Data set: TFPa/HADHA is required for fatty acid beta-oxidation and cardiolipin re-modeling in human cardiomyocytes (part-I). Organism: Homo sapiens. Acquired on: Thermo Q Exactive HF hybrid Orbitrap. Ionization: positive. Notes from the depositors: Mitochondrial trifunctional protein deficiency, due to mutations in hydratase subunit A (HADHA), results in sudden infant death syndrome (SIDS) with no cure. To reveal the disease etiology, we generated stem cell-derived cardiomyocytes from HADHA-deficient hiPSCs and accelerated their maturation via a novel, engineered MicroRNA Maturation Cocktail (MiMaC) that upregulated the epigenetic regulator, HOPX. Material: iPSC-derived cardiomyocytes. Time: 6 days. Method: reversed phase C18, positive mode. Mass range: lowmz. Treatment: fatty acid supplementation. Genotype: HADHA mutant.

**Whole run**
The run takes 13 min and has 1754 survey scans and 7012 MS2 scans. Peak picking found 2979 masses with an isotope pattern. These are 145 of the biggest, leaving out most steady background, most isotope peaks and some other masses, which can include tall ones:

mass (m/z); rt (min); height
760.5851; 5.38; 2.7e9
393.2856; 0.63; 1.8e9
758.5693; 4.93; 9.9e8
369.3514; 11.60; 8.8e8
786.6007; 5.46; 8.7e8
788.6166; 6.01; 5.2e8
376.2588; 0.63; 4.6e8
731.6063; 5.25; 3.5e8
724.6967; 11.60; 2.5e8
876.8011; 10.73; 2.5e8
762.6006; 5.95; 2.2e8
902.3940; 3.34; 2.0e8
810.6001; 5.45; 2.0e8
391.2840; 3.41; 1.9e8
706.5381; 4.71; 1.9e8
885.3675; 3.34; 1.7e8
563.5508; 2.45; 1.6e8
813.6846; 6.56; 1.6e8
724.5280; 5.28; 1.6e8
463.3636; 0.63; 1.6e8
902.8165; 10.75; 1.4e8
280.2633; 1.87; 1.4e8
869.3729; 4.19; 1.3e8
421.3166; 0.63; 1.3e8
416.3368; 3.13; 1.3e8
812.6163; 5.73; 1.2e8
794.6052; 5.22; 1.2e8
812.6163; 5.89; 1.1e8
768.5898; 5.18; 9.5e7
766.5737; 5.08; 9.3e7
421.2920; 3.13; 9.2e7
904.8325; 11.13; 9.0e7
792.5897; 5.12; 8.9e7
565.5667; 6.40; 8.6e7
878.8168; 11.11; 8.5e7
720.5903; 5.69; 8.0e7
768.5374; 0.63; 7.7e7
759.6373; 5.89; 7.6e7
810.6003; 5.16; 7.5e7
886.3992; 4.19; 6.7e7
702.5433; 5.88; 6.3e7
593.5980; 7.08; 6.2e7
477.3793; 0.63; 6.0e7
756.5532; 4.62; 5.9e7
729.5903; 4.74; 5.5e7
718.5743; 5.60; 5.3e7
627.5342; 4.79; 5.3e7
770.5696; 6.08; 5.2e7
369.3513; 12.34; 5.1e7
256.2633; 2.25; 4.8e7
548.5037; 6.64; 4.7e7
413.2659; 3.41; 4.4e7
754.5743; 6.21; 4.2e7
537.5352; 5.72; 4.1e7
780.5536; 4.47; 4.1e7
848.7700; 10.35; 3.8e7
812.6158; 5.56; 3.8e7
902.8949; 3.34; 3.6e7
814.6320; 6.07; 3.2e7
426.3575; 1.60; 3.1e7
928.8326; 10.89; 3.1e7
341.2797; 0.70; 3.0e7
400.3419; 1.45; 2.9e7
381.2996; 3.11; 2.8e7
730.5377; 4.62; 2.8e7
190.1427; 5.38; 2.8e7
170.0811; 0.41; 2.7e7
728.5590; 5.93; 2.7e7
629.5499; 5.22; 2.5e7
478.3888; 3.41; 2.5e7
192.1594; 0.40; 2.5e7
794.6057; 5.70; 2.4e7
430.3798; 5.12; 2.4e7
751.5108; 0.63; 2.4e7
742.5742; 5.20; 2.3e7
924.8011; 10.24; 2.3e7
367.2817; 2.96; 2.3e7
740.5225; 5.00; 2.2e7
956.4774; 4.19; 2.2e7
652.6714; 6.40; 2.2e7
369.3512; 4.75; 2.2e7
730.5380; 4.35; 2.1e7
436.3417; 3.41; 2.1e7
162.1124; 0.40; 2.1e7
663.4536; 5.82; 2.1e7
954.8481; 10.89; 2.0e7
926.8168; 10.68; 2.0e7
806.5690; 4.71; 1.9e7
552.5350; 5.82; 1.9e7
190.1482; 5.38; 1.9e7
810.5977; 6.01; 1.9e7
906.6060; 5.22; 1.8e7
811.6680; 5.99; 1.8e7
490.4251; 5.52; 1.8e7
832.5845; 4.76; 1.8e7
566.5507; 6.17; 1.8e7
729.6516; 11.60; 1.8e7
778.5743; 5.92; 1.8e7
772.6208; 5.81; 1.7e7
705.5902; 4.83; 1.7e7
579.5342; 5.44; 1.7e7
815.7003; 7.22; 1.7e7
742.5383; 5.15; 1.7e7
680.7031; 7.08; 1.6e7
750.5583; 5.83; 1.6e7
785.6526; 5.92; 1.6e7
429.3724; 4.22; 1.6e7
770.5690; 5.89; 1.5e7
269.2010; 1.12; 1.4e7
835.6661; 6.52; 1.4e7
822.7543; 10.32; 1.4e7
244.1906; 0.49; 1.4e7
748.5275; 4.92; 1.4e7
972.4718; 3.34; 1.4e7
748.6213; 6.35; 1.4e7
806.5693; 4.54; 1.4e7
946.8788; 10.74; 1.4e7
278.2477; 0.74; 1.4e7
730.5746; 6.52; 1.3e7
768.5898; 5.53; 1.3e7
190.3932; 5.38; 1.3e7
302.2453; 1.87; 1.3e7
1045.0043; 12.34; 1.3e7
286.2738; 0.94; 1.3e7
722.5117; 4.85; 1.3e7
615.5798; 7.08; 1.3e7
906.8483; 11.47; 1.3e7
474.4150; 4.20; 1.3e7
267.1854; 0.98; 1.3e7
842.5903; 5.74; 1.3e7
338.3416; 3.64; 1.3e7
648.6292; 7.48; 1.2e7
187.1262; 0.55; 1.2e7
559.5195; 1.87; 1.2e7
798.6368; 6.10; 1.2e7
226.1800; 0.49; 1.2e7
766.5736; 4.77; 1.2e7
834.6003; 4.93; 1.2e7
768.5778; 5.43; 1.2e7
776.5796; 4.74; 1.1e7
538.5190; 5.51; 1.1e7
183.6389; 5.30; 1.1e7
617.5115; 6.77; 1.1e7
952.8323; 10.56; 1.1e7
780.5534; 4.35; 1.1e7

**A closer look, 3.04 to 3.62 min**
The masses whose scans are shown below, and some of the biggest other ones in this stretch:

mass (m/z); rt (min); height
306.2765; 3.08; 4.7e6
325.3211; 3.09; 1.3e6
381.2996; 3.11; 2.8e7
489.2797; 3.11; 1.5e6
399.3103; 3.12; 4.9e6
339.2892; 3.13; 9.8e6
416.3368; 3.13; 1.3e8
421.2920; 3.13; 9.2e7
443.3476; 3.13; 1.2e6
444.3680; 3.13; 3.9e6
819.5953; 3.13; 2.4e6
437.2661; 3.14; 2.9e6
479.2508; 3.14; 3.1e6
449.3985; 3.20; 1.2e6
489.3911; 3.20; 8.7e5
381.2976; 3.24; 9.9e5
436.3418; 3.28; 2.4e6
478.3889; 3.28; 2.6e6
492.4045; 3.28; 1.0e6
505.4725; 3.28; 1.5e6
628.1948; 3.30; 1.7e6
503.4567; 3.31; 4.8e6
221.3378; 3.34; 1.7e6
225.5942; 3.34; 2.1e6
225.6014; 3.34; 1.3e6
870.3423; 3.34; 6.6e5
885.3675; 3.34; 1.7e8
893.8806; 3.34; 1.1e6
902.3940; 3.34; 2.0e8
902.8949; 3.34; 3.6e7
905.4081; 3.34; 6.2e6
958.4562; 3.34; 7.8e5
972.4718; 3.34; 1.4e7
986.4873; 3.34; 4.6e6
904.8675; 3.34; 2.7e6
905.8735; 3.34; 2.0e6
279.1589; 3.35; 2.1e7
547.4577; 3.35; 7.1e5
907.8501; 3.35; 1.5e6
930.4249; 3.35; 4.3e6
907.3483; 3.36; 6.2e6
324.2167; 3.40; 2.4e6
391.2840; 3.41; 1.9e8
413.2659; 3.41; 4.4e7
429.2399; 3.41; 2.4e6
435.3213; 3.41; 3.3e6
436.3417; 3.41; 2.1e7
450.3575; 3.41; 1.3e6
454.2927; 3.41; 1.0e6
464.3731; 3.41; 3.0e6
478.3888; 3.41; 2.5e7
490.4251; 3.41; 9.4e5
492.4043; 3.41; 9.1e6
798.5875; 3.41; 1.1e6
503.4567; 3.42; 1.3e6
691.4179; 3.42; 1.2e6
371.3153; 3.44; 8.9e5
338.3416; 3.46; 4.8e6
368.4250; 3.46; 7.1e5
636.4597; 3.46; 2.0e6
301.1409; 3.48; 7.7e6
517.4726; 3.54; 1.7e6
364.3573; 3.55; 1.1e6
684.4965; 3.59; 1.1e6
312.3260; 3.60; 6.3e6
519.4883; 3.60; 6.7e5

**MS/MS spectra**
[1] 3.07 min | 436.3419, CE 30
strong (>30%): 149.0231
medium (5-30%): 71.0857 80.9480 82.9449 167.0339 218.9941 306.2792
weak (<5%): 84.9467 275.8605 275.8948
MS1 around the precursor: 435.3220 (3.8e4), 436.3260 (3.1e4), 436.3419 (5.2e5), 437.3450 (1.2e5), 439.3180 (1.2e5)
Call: Likely formula C26H42O4 ([M+NH4]+, ion C26H46NO4+). Estimated probability 0.91. Class: Benzene and substituted derivatives.
Assigned peaks: m/z 306.2792 C20H36NO+ | m/z 167.0339 C8H7O4+ | m/z 149.0231 C8H5O3+ | m/z 71.0857 C5H11+
Chance of each structure for C26H42O4 [M+NH4]+: Dinonyl phthalate, CCCCCCCCCOC(=O)c1ccccc1C(=O)OCCCCCCCCC (11%) | Octyl decyl phthalate, CCCCCCCCCCOC(=O)c1ccccc1C(=O)OCCCCCCCC (5%) | 1-O-heptyl 2-O-undecyl benzene-1,2-dicarboxylate, CCCCCCCCCCCOC(=O)c1ccccc1C(=O)OCCCCCCC (4%) | bis(2-ethylheptyl) benzene-1,2-dicarboxylate, CCCCCC(CC)COC(=O)c1ccccc1C(=O)OCC(CC)CCCCC (3%) | something else (77%)

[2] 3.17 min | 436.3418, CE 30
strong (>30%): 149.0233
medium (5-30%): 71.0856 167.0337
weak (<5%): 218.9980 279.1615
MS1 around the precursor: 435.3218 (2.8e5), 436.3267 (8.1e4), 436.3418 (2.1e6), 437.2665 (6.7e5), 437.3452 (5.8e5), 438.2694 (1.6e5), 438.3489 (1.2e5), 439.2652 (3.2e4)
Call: Likely formula C26H42O4 ([M+NH4]+, ion C26H46NO4+). Estimated probability 0.93. Class: Benzene and substituted derivatives.
Assigned peaks: m/z 167.0337 C8H7O4+ | m/z 149.0233 C8H5O3+ | m/z 71.0856 C5H11+
Chance of each structure for C26H42O4 [M+NH4]+: Dinonyl phthalate, CCCCCCCCCOC(=O)c1ccccc1C(=O)OCCCCCCCCC (11%) | Octyl decyl phthalate, CCCCCCCCCCOC(=O)c1ccccc1C(=O)OCCCCCCCC (5%) | 1-O-heptyl 2-O-undecyl benzene-1,2-dicarboxylate, CCCCCCCCCCCOC(=O)c1ccccc1C(=O)OCCCCCCC (4%) | bis(2-ethylheptyl) benzene-1,2-dicarboxylate, CCCCCC(CC)COC(=O)c1ccccc1C(=O)OCC(CC)CCCCC (3%) | something else (77%)

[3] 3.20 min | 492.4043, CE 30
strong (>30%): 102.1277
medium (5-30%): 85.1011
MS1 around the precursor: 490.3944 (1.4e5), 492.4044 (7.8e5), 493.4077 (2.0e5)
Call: Tentative composition C30H54NO4+. Estimated probability 0.76.
Assigned peaks: m/z 102.1277 C6H16N+ | m/z 85.1011 C6H13+

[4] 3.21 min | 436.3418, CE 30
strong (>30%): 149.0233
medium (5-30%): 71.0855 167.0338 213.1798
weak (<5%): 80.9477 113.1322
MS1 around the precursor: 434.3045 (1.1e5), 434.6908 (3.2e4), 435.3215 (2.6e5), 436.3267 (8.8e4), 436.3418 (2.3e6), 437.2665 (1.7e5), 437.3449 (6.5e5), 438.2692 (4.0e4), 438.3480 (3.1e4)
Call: Likely formula C26H42O4 ([M+NH4]+, ion C26H46NO4+). Estimated probability 0.93. Class: Benzene and substituted derivatives.
Assigned peaks: m/z 167.0338 C8H7O4+ | m/z 149.0233 C8H5O3+ | m/z 71.0855 C5H11+
Chance of each structure for C26H42O4 [M+NH4]+: Dinonyl phthalate, CCCCCCCCCOC(=O)c1ccccc1C(=O)OCCCCCCCCC (11%) | Octyl decyl phthalate, CCCCCCCCCCOC(=O)c1ccccc1C(=O)OCCCCCCCC (5%) | 1-O-heptyl 2-O-undecyl benzene-1,2-dicarboxylate, CCCCCCCCCCCOC(=O)c1ccccc1C(=O)OCCCCCCC (4%) | bis(2-ethylheptyl) benzene-1,2-dicarboxylate, CCCCCC(CC)COC(=O)c1ccccc1C(=O)OCC(CC)CCCCC (3%) | something else (77%)

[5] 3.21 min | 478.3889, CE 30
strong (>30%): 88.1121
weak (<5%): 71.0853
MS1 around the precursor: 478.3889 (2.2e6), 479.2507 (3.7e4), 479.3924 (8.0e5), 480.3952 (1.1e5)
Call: Tentative composition C29H52NO4+. Estimated probability 0.74.
Assigned peaks: m/z 88.1121 C5H14N+

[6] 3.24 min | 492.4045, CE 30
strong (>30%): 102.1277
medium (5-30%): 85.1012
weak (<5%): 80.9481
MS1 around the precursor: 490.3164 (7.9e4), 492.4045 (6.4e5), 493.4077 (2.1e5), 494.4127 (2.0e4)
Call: Tentative composition C30H54NO4+. Estimated probability 0.69.
Assigned peaks: m/z 102.1277 C6H16N+ | m/z 85.1012 C6H13+

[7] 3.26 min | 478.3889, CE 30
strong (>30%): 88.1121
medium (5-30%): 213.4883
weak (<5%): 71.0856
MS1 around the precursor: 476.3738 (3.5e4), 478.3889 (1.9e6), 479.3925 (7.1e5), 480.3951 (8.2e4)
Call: The ion is C29H52NO4+. Estimated probability 0.93. Class: Steroids and steroid derivatives.
Assigned peaks: m/z 88.1121 C5H14N+

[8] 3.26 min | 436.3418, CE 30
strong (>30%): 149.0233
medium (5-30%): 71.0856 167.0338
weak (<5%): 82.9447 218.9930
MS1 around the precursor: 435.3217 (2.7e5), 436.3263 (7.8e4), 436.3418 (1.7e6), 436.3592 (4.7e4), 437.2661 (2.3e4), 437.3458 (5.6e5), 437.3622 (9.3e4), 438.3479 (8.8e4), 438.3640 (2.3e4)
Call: Likely formula C26H42O4 ([M+NH4]+, ion C26H46NO4+). Estimated probability 0.93. Class: Benzene and substituted derivatives.
Assigned peaks: m/z 167.0338 C8H7O4+ | m/z 149.0233 C8H5O3+ | m/z 71.0856 C5H11+
Chance of each structure for C26H42O4 [M+NH4]+: Dinonyl phthalate, CCCCCCCCCOC(=O)c1ccccc1C(=O)OCCCCCCCCC (11%) | Octyl decyl phthalate, CCCCCCCCCCOC(=O)c1ccccc1C(=O)OCCCCCCCC (5%) | 1-O-heptyl 2-O-undecyl benzene-1,2-dicarboxylate, CCCCCCCCCCCOC(=O)c1ccccc1C(=O)OCCCCCCC (4%) | bis(2-ethylheptyl) benzene-1,2-dicarboxylate, CCCCCC(CC)COC(=O)c1ccccc1C(=O)OCC(CC)CCCCC (3%) | something else (77%)

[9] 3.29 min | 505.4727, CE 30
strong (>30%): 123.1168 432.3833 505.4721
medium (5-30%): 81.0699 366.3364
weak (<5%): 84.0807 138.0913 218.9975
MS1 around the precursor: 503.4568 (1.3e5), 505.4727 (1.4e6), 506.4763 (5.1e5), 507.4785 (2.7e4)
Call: Tentative composition C32H61N2O2+. Estimated probability 0.82.
Assigned peaks: m/z 505.4721 precursor | m/z 432.3833 C28H50NO2+ | m/z 366.3364 C23H44NO2+ | m/z 123.1168 C9H15+ | m/z 84.0807 C5H10N+ | m/z 81.0699 C6H9+

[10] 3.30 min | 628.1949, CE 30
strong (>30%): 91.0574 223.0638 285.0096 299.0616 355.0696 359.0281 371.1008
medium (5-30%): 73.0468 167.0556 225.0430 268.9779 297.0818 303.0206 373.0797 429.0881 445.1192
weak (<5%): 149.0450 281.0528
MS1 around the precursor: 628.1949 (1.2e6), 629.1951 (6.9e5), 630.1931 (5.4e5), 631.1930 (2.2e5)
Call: Reads as siloxane background ion. Estimated probability 0.95.

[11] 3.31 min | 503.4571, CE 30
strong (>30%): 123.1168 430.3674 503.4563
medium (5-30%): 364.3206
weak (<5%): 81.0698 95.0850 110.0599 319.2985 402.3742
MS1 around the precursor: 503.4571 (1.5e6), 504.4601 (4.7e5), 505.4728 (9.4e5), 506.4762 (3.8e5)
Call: Level 4: C32H58N2O2 | [M+H]+.
Assigned peaks: m/z 503.4563 precursor | m/z 430.3674 C28H48NO2+ | m/z 364.3206 C23H42NO2+ | m/z 123.1168 C9H15+ | m/z 81.0698 C6H9+

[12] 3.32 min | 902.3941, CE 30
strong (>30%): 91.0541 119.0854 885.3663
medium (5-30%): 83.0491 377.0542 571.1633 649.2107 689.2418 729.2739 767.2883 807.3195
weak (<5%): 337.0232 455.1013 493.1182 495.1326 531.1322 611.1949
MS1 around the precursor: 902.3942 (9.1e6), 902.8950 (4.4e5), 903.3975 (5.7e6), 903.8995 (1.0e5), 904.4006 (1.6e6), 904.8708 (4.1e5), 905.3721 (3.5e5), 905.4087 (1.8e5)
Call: Tentative composition C53H62NO8P2+. Estimated probability 0.58.
Assigned peaks: m/z 885.3663 C53H59O8P2+ | m/z 807.3195 C47H53O8P2+ | m/z 767.2883 C44H49O8P2+ | m/z 729.2739 C41H47O8P2+ | m/z 689.2418 C38H43O8P2+ | m/z 649.2107 C35H39O8P2+ | m/z 611.1949 C32H37O8P2+ | m/z 571.1633 C29H33O8P2+ | m/z 377.0542 C14H19O8P2+ | m/z 119.0854 C9H11+ | m/z 91.0541 C7H7+ | m/z 83.0491 C5H7O+
Chance of each structure for C53H58O8P2 [M+NH4]+: CC(C)(c1ccccc1)c1ccc(OP2(=O)OCC3(CO2)COP(=O)(Oc2ccc(C(C)(C)c4ccccc4)cc2C(C)(C)c2ccccc2)OC3)c(C(C)(C)c2ccccc2)c1 (46%) | something else (54%)

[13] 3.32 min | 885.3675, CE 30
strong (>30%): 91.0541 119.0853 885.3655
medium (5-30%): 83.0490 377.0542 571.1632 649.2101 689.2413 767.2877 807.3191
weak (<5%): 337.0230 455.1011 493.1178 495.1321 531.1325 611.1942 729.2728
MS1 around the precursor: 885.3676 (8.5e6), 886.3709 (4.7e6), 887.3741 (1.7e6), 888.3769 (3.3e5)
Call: Appears at about the same time as scan 12, and together they fit one molecule, C53H58O8P2, as [M+NH4]+ there and [M+H]+ here. [M+H]+ of C53H58O8P2; best candidate, uncertain: CC(C)(c1ccccc1)c1ccc(OP2(=O)OCC3(CO2)COP(=O)(Oc2ccc(C(C)(C)c4ccccc4)cc2C(C)(C)c2ccccc2)OC3)c(C(C)(C)c2ccccc2)c1. Estimated probability 0.57.
Assigned peaks: m/z 885.3655 precursor | m/z 807.3191 C47H53O8P2+ | m/z 767.2877 C44H49O8P2+ | m/z 729.2728 C41H47O8P2+ | m/z 689.2413 C38H43O8P2+ | m/z 649.2101 C35H39O8P2+ | m/z 571.1632 C29H33O8P2+ | m/z 377.0542 C14H19O8P2+ | m/z 119.0853 C9H11+ | m/z 91.0541 C7H7+ | m/z 83.0490 C5H7O+
Chance of each structure for C53H58O8P2 [M+H]+: CC(C)(c1ccccc1)c1ccc(OP2(=O)OCC3(CO2)COP(=O)(Oc2ccc(C(C)(C)c4ccccc4)cc2C(C)(C)c2ccccc2)OC3)c(C(C)(C)c2ccccc2)c1 (57%) | something else (43%)

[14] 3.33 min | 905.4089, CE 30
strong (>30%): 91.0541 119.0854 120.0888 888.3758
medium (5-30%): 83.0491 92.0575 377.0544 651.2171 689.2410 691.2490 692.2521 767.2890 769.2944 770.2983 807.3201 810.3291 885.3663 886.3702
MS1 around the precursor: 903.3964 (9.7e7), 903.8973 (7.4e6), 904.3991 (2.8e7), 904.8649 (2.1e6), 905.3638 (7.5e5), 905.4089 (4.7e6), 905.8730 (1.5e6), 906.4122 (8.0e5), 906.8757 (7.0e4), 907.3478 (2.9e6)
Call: Low-mass fragments fit 119.0854 C9H11+, 91.0541 C7H7+, 83.0491 C5H7O+.

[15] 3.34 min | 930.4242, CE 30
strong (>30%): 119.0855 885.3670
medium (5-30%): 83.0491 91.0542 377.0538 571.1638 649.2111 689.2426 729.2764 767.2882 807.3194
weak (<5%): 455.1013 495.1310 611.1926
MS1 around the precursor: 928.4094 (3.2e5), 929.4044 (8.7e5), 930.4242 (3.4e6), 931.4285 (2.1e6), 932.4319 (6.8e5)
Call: Neutral losses: C2H7N to 885.3670. Low-mass fragments fit 119.0855 C9H11+, 91.0542 C7H7+, 83.0491 C5H7O+.

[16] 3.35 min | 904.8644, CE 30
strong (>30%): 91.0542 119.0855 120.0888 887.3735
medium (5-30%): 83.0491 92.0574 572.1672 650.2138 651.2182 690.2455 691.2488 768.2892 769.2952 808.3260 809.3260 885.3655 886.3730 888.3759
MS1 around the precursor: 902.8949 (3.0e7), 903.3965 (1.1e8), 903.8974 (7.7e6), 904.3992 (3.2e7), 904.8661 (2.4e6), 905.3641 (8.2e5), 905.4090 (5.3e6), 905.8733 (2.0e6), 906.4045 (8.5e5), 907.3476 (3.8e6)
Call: Reads as multiply charged ion. This ion alone may not settle the call. Estimated probability 0.90. The spectrum may be mixed.

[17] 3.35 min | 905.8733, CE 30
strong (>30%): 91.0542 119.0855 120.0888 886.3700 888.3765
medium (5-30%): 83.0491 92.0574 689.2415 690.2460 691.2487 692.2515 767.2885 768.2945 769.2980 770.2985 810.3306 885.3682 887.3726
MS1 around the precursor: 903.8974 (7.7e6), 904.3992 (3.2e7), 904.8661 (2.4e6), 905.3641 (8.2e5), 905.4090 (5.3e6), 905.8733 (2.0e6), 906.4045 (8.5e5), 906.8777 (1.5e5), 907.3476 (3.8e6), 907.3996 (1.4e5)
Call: Low-mass fragments fit 119.0855 C9H11+, 91.0542 C7H7+, 83.0491 C5H7O+. The spectrum may be mixed.

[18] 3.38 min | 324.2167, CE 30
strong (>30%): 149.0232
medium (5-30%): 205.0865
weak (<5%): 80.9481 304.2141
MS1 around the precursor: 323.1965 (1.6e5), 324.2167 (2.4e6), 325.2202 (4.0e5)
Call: Likely formula C18H26O4 ([M+NH4]+, ion C18H30NO4+). Estimated probability 0.98. Class: Benzene and substituted derivatives.
Assigned peaks: m/z 149.0232 C8H5O3+
Chance of each structure for C18H26O4 [M+NH4]+: 1-O-butyl 2-O-hexyl benzene-1,2-dicarboxylate, CCCCCCOC(=O)c1ccccc1C(=O)OCCCC (12%) | something else (88%)

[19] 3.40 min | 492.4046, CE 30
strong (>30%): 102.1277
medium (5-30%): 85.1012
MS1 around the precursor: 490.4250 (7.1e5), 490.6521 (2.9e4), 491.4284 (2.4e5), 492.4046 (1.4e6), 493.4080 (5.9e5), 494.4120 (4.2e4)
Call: Tentative composition C30H54NO4+. Estimated probability 0.81.
Assigned peaks: m/z 85.1012 C6H13+

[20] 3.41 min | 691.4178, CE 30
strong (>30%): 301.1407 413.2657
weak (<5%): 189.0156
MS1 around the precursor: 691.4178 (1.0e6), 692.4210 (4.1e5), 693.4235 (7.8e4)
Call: Tentative composition C40H60NaO8+. Estimated probability 0.50.
Assigned peaks: m/z 413.2657 C24H38NaO4+ | m/z 301.1407 C16H22NaO4+

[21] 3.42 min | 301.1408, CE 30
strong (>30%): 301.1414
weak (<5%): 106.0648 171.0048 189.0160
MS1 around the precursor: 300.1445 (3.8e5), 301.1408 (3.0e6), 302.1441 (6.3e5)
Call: Likely formula C16H22O4 ([M+Na]+, ion C16H22NaO4+). Estimated probability 0.77. Class: Benzene and substituted derivatives.
Assigned peaks: m/z 301.1414 precursor | m/z 189.0160 C8H6NaO4+

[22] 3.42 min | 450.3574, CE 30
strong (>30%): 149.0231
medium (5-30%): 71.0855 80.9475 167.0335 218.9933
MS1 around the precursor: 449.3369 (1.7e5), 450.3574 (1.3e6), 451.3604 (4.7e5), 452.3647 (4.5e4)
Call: Tentative composition C27H48NO4+. Estimated probability 0.80. Class: Benzene and substituted derivatives.
Assigned peaks: m/z 167.0335 C8H7O4+ | m/z 149.0231 C8H5O3+ | m/z 71.0855 C5H11+
Chance of each structure for C27H44O4 [M+NH4]+: 2-O-decyl 1-O-nonyl benzene-1,2-dicarboxylate, CCCCCCCCCCOC(=O)c1ccccc1C(=O)OCCCCCCCCC (12%) | 2-(2,16-dimethylheptadecan-4-yloxycarbonyl)benzoic acid, CC(C)CCCCCCCCCCCC(CC(C)C)OC(=O)c1ccccc1C(=O)O (4%) | 2-(2-methyloctadecan-4-yloxycarbonyl)benzoic acid, CCCCCCCCCCCCCCC(CC(C)C)OC(=O)c1ccccc1C(=O)O (4%) | 2-(17-methyloctadecan-5-yloxycarbonyl)benzoic acid, CCCCC(CCCCCCCCCCCC(C)C)OC(=O)c1ccccc1C(=O)O (4%) | 2-(17-methyloctadecan-3-yloxycarbonyl)benzoic acid, CCC(CCCCCCCCCCCCCC(C)C)OC(=O)c1ccccc1C(=O)O (3%) | something else (73%)

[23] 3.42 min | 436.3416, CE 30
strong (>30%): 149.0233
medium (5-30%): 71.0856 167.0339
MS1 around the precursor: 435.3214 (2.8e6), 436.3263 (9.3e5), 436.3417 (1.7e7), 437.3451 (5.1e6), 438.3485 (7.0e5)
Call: Likely formula C26H42O4 ([M+NH4]+, ion C26H46NO4+). Estimated probability 0.93. Class: Benzene and substituted derivatives.
Assigned peaks: m/z 167.0339 C8H7O4+ | m/z 149.0233 C8H5O3+ | m/z 71.0856 C5H11+
Chance of each structure for C26H42O4 [M+NH4]+: Dinonyl phthalate, CCCCCCCCCOC(=O)c1ccccc1C(=O)OCCCCCCCCC (11%) | Octyl decyl phthalate, CCCCCCCCCCOC(=O)c1ccccc1C(=O)OCCCCCCCC (5%) | 1-O-heptyl 2-O-undecyl benzene-1,2-dicarboxylate, CCCCCCCCCCCOC(=O)c1ccccc1C(=O)OCCCCCCC (4%) | bis(2-ethylheptyl) benzene-1,2-dicarboxylate, CCCCCC(CC)COC(=O)c1ccccc1C(=O)OCC(CC)CCCCC (3%) | something else (77%)

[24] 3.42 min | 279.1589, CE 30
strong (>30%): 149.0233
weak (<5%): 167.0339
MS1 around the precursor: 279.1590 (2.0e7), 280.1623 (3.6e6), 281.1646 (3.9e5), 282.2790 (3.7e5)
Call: [M+H]+ of C16H22O4; best candidate, uncertain: MEHP, CCCCC(CC)COC(=O)c1ccccc1C(=O)O. Estimated probability 0.66. Class: Benzene and substituted derivatives.
Assigned peaks: m/z 149.0233 C8H5O3+
Chance of each structure for C16H22O4 [M+H]+: MEHP, CCCCC(CC)COC(=O)c1ccccc1C(=O)O (66%) | Octyl hydrogen phthalate, CCCCCCCCOC(=O)c1ccccc1C(=O)O (4%) | something else (30%)

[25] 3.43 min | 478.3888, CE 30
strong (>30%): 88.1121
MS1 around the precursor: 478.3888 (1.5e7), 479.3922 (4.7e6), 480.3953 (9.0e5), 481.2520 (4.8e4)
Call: Tentative composition C29H52NO4+. Estimated probability 0.81.
Assigned peaks: m/z 88.1121 C5H14N+

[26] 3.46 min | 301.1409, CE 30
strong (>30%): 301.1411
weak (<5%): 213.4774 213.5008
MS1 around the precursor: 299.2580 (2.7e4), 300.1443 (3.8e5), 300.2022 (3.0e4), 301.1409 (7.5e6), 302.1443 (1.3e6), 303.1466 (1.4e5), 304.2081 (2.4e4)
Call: The ion is C16H22NaO4+. A better scan would help confirm this.

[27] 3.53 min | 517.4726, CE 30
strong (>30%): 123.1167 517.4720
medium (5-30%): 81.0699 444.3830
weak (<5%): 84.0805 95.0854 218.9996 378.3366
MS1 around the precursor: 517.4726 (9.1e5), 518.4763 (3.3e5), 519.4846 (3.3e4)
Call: Best formula C33H60N2O2 as [M+H]+; not identified further.
Assigned peaks: m/z 517.4720 precursor | m/z 444.3830 C29H50NO2+ | m/z 378.3366 C24H44NO2+ | m/z 123.1167 C9H15+ | m/z 95.0854 C7H11+ | m/z 84.0805 C5H10N+ | m/z 81.0699 C6H9+

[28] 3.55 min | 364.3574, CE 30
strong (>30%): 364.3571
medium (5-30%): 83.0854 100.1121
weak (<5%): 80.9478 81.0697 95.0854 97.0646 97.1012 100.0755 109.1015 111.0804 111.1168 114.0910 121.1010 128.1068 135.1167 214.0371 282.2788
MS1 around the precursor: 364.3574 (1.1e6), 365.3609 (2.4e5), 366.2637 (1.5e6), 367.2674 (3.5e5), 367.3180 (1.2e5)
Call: Likely formula C24H45NO ([M+H]+, ion C24H46NO+). Estimated probability 0.86.
Assigned peaks: m/z 364.3571 precursor | m/z 282.2788 C18H36NO+ | m/z 135.1167 C10H15+ | m/z 128.1068 C7H14NO+ | m/z 121.1010 C9H13+ | m/z 114.0910 C6H12NO+ | m/z 111.1168 C8H15+ | m/z 111.0804 C7H11O+ | m/z 109.1015 C8H13+ | m/z 100.1121 C6H14N+ | m/z 100.0755 C5H10NO+ | m/z 97.1012 C7H13+ | m/z 97.0646 C6H9O+ | m/z 95.0854 C7H11+ | m/z 83.0854 C6H11+ | m/z 81.0697 C6H9+

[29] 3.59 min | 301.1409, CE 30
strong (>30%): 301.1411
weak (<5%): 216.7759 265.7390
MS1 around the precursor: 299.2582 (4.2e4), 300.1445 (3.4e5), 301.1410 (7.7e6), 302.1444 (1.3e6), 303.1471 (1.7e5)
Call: The ion is C16H22NaO4+. This ion alone may not settle the call.

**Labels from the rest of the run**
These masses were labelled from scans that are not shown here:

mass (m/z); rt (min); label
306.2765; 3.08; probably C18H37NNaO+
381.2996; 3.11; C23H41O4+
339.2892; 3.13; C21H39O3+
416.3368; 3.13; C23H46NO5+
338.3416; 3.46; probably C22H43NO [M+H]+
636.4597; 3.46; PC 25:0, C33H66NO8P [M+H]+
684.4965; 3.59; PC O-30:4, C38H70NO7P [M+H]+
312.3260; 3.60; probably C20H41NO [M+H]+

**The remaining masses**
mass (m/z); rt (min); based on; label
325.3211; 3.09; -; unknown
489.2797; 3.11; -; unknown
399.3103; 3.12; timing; probably [M+H]+ of the molecule that gives 416.3368 (C23H42O5)
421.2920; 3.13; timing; probably [M+Na]+ of the molecule that gives 416.3368 (C23H42O5)
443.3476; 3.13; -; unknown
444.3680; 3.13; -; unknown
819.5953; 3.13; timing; probably [2M+Na]+ of the molecule that gives 416.3368 (C23H42O5)
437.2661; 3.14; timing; probably [M+K]+ of the molecule that gives 416.3368 (C23H42O5)
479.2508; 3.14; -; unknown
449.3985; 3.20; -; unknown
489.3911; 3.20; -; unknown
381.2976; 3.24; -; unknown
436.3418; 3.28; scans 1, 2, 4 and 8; probably C26H42O4 [M+NH4]+
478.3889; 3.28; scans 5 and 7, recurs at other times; tentatively C29H52NO4+ (perhaps background, or a peak's tail)
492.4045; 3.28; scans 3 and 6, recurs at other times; tentatively C30H54NO4+ (perhaps background, or a peak's tail)
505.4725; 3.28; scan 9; tentatively C32H61N2O2+
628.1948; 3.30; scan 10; probably a siloxane background ion
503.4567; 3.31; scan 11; probably C32H58N2O2 [M+H]+
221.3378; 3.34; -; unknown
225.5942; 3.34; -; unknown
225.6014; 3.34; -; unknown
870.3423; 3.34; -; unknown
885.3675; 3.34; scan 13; tentatively CC(C)(c1ccccc1)c1ccc(OP2(=O)OCC3(CO2)COP(=O)(Oc2ccc(C(C)(C)c4ccccc4)cc2C(C)(C)c2ccccc2)OC3)c(C(C)(C)c2ccccc2)c1, C53H58O8P2 [M+H]+, usually a lab contaminant
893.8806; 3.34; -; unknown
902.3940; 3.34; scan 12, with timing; probably [M+NH4]+ of the molecule that gives 885.3675 (C53H58O8P2), usually a lab contaminant
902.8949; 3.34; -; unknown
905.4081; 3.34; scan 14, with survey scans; probably an isotope peak of 902.3940
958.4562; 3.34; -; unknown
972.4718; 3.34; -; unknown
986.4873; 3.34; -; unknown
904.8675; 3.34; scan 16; probably a multiply charged ion
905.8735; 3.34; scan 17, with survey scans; probably an isotope peak of 904.8675
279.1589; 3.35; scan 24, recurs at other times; tentatively MEHP, C16H22O4 [M+H]+, usually a lab contaminant (perhaps background, or a peak's tail)
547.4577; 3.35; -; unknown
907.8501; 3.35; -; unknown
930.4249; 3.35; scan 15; unknown
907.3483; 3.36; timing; probably [M+Na]+ of the molecule that gives 885.3675 (C53H58O8P2), usually a lab contaminant
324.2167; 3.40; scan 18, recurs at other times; probably C18H26O4 [M+NH4]+ (perhaps background, or a peak's tail)
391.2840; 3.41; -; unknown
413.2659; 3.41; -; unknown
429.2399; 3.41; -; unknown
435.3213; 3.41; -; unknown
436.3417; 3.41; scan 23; probably C26H42O4 [M+NH4]+
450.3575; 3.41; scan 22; tentatively C27H48NO4+
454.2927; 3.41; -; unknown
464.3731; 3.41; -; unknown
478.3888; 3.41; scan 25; tentatively C29H52NO4+
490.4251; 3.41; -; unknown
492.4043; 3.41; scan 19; tentatively C30H54NO4+
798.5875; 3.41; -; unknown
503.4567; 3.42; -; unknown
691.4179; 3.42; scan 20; tentatively C40H60NaO8+
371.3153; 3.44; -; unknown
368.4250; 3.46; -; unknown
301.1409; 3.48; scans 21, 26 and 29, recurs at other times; probably C16H22O4 [M+Na]+ (perhaps background, or a peak's tail)
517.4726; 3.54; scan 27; probably C33H60N2O2 [M+H]+
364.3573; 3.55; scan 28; probably C24H45NO [M+H]+
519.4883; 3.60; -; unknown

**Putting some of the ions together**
- At 3.13 min, 5 masses probably come from one molecule, C23H42O5: 416.3368 [M+NH4]+, 399.3103 [M+H]+, 421.2920 [M+Na]+, 437.2661 [M+K]+ and 819.5953 [2M+Na]+.
- At 3.34 min, 3 masses probably come from one molecule, tentatively CC(C)(c1ccccc1)c1ccc(OP2(=O)OCC3(CO2)COP(=O)(Oc2ccc(C(C)(C)c4ccccc4)cc2C(C)(C)c2ccccc2)OC3)c(C(C)(C)c2ccccc2)c1 (C53H58O8P2), usually a lab contaminant: 885.3675 [M+H]+, 907.3483 [M+Na]+ and 902.3940 [M+NH4]+.